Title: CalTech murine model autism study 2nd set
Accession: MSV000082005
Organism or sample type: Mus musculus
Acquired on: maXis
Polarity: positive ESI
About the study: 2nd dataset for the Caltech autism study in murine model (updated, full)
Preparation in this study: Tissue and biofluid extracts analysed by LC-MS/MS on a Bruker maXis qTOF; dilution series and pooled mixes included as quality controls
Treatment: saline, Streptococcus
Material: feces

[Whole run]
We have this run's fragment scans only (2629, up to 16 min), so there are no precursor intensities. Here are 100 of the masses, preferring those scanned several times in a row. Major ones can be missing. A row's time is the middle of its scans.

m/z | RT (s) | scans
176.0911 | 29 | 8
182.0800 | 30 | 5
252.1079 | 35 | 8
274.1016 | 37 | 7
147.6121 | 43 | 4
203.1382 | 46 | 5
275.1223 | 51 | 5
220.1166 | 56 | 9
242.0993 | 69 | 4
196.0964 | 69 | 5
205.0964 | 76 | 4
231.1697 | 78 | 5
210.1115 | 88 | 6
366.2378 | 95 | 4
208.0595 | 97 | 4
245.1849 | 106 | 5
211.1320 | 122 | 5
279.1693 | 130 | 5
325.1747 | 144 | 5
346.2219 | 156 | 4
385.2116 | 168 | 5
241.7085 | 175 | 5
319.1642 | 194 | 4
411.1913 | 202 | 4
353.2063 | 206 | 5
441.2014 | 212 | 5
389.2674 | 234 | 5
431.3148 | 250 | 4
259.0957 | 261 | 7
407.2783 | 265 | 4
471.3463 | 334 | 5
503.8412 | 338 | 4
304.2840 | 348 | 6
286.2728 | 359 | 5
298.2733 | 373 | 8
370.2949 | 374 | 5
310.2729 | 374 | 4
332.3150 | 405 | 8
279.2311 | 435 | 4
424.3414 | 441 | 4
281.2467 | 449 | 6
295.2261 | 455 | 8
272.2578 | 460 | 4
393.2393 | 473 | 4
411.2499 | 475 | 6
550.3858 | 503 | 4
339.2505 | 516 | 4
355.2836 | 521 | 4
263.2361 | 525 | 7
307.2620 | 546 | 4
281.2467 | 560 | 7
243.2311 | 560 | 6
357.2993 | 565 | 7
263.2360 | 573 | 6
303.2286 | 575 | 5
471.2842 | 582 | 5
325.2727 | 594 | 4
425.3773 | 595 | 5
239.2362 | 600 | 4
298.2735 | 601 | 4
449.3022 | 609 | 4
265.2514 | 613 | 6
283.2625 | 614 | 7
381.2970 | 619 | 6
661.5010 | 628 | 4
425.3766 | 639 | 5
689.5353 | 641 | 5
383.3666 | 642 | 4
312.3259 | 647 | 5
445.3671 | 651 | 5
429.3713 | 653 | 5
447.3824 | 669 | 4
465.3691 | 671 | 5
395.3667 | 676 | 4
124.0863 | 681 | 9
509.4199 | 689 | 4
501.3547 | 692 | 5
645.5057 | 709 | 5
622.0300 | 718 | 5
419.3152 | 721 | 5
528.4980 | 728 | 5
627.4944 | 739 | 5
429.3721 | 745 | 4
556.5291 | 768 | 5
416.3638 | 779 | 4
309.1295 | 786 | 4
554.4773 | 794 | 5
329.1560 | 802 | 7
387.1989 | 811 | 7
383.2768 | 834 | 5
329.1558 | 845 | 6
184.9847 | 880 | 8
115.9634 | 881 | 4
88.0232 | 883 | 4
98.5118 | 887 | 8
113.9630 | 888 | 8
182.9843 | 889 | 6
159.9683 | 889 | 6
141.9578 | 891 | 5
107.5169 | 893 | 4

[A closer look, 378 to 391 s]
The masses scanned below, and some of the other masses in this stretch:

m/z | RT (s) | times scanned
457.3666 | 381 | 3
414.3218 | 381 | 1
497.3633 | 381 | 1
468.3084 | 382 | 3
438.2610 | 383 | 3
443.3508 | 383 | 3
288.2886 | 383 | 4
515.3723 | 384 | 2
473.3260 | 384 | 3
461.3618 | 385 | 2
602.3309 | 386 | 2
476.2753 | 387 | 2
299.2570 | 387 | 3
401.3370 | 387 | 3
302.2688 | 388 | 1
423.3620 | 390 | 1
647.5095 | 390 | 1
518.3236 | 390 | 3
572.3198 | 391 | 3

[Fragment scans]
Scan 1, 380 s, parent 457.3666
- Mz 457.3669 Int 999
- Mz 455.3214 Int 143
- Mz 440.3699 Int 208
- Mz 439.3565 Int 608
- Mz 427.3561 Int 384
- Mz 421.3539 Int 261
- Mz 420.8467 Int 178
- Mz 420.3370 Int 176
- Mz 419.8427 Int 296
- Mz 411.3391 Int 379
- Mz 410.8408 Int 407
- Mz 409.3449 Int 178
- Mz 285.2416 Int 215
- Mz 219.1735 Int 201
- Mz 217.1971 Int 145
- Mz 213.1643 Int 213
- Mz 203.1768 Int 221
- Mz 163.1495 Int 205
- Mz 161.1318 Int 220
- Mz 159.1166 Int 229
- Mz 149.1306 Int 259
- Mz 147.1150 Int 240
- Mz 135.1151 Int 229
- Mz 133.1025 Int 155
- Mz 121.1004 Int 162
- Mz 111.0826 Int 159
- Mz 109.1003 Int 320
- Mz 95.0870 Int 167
Composition C30H49O3+; not identified further.

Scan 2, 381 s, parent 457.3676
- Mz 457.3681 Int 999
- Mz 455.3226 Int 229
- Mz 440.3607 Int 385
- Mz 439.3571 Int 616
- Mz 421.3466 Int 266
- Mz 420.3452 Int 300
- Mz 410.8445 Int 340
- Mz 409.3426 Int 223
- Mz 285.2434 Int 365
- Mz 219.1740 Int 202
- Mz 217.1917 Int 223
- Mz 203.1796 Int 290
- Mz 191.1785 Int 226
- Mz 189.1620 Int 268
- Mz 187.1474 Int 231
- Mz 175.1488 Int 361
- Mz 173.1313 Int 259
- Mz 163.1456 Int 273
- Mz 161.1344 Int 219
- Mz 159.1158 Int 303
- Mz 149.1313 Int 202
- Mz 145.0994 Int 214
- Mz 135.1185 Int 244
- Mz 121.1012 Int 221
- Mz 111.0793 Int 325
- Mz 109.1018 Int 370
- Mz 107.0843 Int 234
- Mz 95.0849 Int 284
Composition C30H49O3+; not identified further.

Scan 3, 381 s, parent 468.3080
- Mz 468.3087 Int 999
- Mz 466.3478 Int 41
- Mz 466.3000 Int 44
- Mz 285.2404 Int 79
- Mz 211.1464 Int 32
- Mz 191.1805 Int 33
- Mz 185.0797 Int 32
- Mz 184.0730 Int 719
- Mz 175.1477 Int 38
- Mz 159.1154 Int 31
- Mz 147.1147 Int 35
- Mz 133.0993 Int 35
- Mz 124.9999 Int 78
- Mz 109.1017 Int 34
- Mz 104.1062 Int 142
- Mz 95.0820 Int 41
lysophosphatidylcholine; LPC 14:0; C22H46NO7P; [M+H]+.
Annotated peaks: m/z 468.3087 C22H47NO7P+ precursor; m/z 285.2404 C17H33O3+ loss of C5H14NO4P; m/z 211.1464 C16H19+; m/z 185.0797 C9H13O4+; m/z 184.0730 C5H15NO4P+; m/z 175.1477 C13H19+; m/z 159.1154 C12H15+; m/z 124.9999 C2H6O4P+; m/z 109.1017 C8H13+; m/z 104.1062 C5H14NO+

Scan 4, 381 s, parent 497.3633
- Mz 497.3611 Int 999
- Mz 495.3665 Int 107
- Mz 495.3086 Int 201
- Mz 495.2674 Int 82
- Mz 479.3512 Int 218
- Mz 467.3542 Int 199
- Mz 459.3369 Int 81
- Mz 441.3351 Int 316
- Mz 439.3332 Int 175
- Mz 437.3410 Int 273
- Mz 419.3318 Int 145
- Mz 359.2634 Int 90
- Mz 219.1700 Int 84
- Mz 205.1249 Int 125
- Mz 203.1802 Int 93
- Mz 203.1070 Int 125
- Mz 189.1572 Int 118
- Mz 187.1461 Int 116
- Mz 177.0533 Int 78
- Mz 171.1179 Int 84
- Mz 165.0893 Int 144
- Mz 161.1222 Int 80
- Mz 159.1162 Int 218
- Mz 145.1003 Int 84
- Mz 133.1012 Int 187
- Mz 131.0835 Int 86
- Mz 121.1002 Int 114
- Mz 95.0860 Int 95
Precursor loses H2O to 479.3512, C2H4O2 to 437.3410. By mass alone: 159.1162 C12H15+, 145.1003 C11H13+, 133.1012 C10H13+, 121.1002 C9H13+.

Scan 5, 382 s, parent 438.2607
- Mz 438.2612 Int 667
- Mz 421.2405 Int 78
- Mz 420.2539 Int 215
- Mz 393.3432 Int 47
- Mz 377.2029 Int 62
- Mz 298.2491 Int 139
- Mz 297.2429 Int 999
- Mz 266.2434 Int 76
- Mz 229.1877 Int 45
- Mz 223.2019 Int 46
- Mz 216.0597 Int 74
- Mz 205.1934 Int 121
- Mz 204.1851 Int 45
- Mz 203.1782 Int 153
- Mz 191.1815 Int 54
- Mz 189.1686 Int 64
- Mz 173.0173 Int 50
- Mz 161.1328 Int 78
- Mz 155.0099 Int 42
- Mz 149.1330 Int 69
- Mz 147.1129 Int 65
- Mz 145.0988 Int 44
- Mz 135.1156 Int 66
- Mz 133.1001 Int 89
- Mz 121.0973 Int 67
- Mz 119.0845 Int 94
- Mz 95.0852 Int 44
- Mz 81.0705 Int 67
Level 3: LPE 15:1 | C20H40NO7P | [M+H]+.
Annotated peaks: m/z 438.2612 C20H41NO7P+ precursor; m/z 205.1934 C15H25+; m/z 203.1782 C15H23+; m/z 161.1328 C12H17+; m/z 155.0099 C3H8O5P+; m/z 135.1156 C10H15+; m/z 133.1001 C10H13+; m/z 119.0845 C9H11+; m/z 95.0852 C7H11+; m/z 81.0705 C6H9+

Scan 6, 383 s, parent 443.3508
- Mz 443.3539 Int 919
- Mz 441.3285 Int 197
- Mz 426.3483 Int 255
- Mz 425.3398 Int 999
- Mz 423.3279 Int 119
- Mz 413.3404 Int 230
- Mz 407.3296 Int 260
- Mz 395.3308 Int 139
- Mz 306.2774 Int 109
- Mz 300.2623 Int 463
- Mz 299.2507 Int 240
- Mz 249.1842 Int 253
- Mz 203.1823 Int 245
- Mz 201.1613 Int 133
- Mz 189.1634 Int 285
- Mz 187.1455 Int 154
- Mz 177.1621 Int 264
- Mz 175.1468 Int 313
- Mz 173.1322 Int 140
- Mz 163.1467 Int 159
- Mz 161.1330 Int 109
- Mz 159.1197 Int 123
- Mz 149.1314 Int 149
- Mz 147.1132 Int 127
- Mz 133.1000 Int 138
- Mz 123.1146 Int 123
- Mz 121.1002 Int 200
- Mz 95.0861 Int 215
Precursor loses H2O to 425.3398, CH2O to 413.3404, 2 H2O to 407.3296. By mass alone: 173.1322 C13H17+, 163.1467 C12H19+, 149.1314 C11H17+, 133.1000 C10H13+, 121.1002 C9H13+.

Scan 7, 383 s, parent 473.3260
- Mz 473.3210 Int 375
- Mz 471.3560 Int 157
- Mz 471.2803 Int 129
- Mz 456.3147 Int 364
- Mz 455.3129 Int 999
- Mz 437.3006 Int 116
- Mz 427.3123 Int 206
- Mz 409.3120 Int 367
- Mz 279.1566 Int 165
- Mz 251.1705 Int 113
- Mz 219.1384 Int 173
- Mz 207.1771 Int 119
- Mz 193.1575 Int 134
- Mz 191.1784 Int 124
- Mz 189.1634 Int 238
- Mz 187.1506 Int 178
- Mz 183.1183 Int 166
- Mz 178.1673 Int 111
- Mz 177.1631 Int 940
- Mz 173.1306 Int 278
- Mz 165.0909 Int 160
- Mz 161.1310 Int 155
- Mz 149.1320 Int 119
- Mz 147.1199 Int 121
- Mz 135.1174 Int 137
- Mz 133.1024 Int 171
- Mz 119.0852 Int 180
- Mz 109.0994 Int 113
Composition C29H45O5+; not identified further. A better scan would help confirm this.

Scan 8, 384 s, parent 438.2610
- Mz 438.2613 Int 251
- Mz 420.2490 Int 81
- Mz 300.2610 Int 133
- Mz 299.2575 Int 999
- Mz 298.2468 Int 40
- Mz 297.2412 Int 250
Composition C20H41NO7P+; not identified further. Class: Glycerophospholipids. A better scan would help confirm this.
Annotated peaks: m/z 438.2613 C20H41NO7P+ precursor; m/z 420.2490 C20H39NO6P+ loss of H2O; m/z 299.2575 C18H35O3+ loss of C2H6NO4P; m/z 297.2412 C18H33O3+ loss of C2H8NO4P

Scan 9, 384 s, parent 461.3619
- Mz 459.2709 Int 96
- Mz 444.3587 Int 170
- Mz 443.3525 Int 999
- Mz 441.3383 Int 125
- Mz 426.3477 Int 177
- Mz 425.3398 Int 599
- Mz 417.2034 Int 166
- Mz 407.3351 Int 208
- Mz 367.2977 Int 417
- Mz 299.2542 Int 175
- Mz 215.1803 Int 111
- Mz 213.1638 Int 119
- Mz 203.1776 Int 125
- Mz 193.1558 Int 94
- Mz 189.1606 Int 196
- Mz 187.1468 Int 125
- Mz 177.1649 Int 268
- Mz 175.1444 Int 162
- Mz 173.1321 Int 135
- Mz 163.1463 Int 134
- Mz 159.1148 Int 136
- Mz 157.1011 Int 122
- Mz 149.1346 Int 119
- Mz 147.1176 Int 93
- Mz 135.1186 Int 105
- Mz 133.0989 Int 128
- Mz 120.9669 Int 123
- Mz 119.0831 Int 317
Best ion formula, uncertain: C29H49O4+. This ion alone may not settle the call.
Annotated peaks: m/z 443.3525 C29H47O3+ loss of H2O; m/z 426.3477 C29H46O2+•; m/z 425.3398 C29H45O2+ loss of 2 H2O; m/z 367.2977 C26H39O+; m/z 213.1638 C16H21+; m/z 203.1776 C15H23+; m/z 187.1468 C14H19+; m/z 173.1321 C13H17+; m/z 157.1011 C12H13+

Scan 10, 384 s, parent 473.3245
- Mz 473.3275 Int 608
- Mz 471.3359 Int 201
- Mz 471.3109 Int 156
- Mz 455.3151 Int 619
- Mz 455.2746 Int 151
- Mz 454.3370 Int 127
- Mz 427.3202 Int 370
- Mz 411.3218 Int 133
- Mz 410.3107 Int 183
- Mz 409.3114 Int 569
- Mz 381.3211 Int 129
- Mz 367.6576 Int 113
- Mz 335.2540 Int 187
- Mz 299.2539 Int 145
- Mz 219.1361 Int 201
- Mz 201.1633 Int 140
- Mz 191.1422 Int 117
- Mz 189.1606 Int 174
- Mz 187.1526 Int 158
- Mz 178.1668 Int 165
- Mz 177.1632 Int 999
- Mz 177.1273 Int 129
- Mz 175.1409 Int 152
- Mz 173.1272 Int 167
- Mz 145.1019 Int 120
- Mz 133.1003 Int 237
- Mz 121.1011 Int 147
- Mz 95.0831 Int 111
Precursor loses CH2O2 to 427.3202. By mass alone: 133.1003 C10H13+, 121.1011 C9H13+.

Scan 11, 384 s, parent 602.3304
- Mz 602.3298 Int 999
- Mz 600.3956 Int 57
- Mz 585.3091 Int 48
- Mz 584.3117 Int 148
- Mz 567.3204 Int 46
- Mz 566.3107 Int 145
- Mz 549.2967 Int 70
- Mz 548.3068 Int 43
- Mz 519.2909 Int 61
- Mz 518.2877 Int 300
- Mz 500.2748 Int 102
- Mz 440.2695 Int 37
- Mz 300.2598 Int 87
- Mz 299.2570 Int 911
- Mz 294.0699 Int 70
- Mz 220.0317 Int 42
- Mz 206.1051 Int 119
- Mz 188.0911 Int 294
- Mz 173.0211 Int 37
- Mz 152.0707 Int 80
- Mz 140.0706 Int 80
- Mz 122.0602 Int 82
Precursor loses 2 H2O to 566.3107. By mass alone: 152.0707 C8H10NO2+, 140.0706 C7H10NO2+, 122.0602 C7H8NO+. Tentative formulas, best first: C28H53NNaO9S+ 0.11.

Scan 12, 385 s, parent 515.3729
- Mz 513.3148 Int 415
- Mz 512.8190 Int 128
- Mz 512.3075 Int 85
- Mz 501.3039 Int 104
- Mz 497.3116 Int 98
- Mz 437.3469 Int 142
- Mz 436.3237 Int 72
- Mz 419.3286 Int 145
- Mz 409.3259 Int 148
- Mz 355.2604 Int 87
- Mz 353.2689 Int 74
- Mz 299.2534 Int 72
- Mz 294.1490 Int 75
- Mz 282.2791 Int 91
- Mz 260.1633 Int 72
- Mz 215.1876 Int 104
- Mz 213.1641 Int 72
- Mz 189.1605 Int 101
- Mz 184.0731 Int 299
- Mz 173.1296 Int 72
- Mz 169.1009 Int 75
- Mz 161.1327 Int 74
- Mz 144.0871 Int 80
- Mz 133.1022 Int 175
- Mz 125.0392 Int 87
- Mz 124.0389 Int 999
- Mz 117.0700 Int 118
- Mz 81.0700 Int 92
Best ion formula, uncertain: C32H51O5+. Some main peaks are unassigned, so the spectrum may be mixed.

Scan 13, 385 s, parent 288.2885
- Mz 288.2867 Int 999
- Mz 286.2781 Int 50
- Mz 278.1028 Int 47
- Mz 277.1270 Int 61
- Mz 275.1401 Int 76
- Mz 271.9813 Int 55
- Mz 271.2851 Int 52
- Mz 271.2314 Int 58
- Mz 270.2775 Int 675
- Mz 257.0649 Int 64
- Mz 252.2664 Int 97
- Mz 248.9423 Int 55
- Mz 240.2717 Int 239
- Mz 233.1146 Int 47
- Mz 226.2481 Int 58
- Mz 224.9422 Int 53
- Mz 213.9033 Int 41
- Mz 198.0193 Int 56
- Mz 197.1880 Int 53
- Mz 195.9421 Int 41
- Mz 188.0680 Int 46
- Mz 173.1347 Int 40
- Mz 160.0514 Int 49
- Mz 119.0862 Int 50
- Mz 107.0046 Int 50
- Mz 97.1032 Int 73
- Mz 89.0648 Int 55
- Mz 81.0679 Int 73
Precursor loses H2O to 270.2775, 2 H2O to 252.2664.

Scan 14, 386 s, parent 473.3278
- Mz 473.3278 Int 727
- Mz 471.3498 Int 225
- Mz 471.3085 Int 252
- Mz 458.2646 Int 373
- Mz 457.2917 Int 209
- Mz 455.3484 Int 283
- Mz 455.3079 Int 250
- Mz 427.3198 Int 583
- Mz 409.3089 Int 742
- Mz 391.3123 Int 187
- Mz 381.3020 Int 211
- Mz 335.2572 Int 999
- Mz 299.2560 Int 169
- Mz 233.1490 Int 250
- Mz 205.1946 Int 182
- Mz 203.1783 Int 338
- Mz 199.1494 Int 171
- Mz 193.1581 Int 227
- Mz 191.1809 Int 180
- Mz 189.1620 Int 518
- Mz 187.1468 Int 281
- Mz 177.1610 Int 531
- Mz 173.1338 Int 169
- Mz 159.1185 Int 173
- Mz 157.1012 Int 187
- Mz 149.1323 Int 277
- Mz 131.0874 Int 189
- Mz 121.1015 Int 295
By mass alone: 157.1012 C12H13+, 149.1323 C11H17+, 121.1015 C9H13+.

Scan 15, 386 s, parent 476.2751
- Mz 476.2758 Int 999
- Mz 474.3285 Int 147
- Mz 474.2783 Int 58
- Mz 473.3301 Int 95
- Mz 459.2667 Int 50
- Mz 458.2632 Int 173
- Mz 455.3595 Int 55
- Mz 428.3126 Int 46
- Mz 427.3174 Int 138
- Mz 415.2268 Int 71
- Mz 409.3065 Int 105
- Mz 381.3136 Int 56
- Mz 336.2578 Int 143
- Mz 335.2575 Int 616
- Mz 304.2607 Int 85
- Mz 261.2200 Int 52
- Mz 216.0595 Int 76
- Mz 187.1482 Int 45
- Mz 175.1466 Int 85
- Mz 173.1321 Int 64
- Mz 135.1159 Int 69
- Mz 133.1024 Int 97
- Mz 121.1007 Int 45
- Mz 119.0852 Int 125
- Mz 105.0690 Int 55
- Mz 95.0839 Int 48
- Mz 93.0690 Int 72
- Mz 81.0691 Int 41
Composition C23H43NO7P+; not identified further. Class: Glycerophospholipids.
Annotated peaks: m/z 476.2758 C23H43NO7P+ precursor; m/z 458.2632 C23H41NO6P+ loss of H2O; m/z 335.2575 C21H35O3+ loss of C2H8NO4P; m/z 261.2200 C18H29O+; m/z 187.1482 C14H19+; m/z 175.1466 C13H19+; m/z 173.1321 C13H17+; m/z 135.1159 C10H15+; m/z 121.1007 C9H13+; m/z 119.0852 C9H11+; m/z 105.0690 C8H9+; m/z 93.0690 C7H9+; m/z 81.0691 C6H9+

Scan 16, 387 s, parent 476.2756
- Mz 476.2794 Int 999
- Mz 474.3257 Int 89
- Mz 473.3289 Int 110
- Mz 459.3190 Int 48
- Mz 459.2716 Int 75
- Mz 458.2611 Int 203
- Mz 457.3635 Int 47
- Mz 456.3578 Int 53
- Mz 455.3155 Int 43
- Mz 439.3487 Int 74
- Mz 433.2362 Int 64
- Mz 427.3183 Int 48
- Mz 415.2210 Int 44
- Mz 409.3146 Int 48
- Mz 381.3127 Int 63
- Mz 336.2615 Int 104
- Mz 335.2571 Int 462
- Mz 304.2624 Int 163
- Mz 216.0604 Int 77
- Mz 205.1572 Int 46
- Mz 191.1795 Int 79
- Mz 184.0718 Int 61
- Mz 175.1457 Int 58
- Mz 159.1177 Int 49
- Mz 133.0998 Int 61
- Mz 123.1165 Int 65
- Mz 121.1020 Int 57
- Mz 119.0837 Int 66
Precursor loses C2H8NO4P to 335.2571. By mass alone: 123.1165 C9H15+. Tentative formulas, best first: C25H38N3O6+ 0.13.

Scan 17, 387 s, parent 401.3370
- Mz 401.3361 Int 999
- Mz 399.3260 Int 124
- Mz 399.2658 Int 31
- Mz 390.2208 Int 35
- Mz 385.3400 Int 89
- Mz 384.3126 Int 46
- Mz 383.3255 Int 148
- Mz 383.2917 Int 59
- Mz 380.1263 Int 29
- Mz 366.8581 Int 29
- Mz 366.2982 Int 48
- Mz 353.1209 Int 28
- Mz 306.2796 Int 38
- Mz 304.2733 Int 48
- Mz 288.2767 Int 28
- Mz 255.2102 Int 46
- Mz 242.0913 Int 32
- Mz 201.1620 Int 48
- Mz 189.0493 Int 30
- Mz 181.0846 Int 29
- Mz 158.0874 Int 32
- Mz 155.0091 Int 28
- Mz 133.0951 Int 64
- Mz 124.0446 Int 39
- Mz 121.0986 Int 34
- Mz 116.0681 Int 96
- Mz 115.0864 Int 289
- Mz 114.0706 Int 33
Likely formula C22H44N2O4 ([M+H]+, ion C22H45N2O4+).

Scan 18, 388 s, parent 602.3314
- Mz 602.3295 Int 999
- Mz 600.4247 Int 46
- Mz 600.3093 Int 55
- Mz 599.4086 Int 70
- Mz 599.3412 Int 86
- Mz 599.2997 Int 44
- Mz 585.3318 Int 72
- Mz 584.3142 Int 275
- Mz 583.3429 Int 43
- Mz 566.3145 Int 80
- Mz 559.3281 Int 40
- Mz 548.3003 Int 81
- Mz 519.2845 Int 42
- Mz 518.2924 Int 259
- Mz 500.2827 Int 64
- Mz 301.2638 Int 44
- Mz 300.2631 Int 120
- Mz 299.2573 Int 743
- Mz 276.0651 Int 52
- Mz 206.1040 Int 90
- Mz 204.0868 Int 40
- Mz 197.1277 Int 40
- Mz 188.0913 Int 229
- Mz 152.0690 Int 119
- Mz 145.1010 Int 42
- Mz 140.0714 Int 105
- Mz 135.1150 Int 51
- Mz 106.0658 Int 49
Precursor loses 3 H2O to 548.3003. By mass alone: 145.1010 C11H13+.

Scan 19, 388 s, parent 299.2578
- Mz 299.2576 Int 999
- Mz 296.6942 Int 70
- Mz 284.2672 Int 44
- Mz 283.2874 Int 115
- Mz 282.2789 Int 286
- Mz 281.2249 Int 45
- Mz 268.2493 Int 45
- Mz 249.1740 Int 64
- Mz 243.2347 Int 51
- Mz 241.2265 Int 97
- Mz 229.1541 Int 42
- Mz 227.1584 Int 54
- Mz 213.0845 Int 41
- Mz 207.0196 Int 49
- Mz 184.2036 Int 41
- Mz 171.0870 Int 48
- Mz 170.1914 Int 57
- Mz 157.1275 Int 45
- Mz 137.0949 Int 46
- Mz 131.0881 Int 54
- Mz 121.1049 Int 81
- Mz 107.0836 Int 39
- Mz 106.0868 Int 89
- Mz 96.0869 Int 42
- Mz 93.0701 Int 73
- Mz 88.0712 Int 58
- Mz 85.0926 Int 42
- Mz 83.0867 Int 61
Best ion formula, uncertain: C18H35O3+.

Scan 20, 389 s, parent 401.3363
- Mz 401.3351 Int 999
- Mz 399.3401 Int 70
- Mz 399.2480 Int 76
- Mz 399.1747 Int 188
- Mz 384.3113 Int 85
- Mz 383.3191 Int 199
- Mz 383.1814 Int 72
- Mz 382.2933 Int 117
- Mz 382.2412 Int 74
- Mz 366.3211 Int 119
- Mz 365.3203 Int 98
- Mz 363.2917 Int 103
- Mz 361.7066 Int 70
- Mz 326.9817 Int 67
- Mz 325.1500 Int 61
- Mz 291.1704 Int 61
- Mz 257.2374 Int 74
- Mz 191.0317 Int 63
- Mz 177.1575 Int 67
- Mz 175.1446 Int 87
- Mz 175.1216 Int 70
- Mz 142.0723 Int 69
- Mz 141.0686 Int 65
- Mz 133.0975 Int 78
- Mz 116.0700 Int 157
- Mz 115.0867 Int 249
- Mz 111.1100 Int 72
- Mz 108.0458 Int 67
Best ion formula, uncertain: C22H45N2O4+.

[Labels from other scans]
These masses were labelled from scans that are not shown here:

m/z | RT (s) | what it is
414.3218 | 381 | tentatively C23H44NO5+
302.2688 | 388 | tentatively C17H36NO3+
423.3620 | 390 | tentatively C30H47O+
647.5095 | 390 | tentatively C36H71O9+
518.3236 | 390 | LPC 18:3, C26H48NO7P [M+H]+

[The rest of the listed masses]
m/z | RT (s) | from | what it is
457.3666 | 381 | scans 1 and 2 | probably C30H49O3+
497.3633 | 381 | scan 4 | no label
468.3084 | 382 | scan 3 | LPC 14:0, C22H46NO7P [M+H]+
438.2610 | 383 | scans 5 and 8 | LPE 15:1, C20H40NO7P [M+H]+
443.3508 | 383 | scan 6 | no label
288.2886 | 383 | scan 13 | no label
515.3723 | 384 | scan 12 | tentatively C32H51O5+ (the spectrum may be mixed)
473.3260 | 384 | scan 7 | probably C29H45O5+
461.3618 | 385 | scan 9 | tentatively C29H49O4+
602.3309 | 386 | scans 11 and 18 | no label
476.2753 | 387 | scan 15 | C23H43NO7P+
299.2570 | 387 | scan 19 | tentatively C18H35O3+
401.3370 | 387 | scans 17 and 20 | probably C22H44N2O4 [M+H]+
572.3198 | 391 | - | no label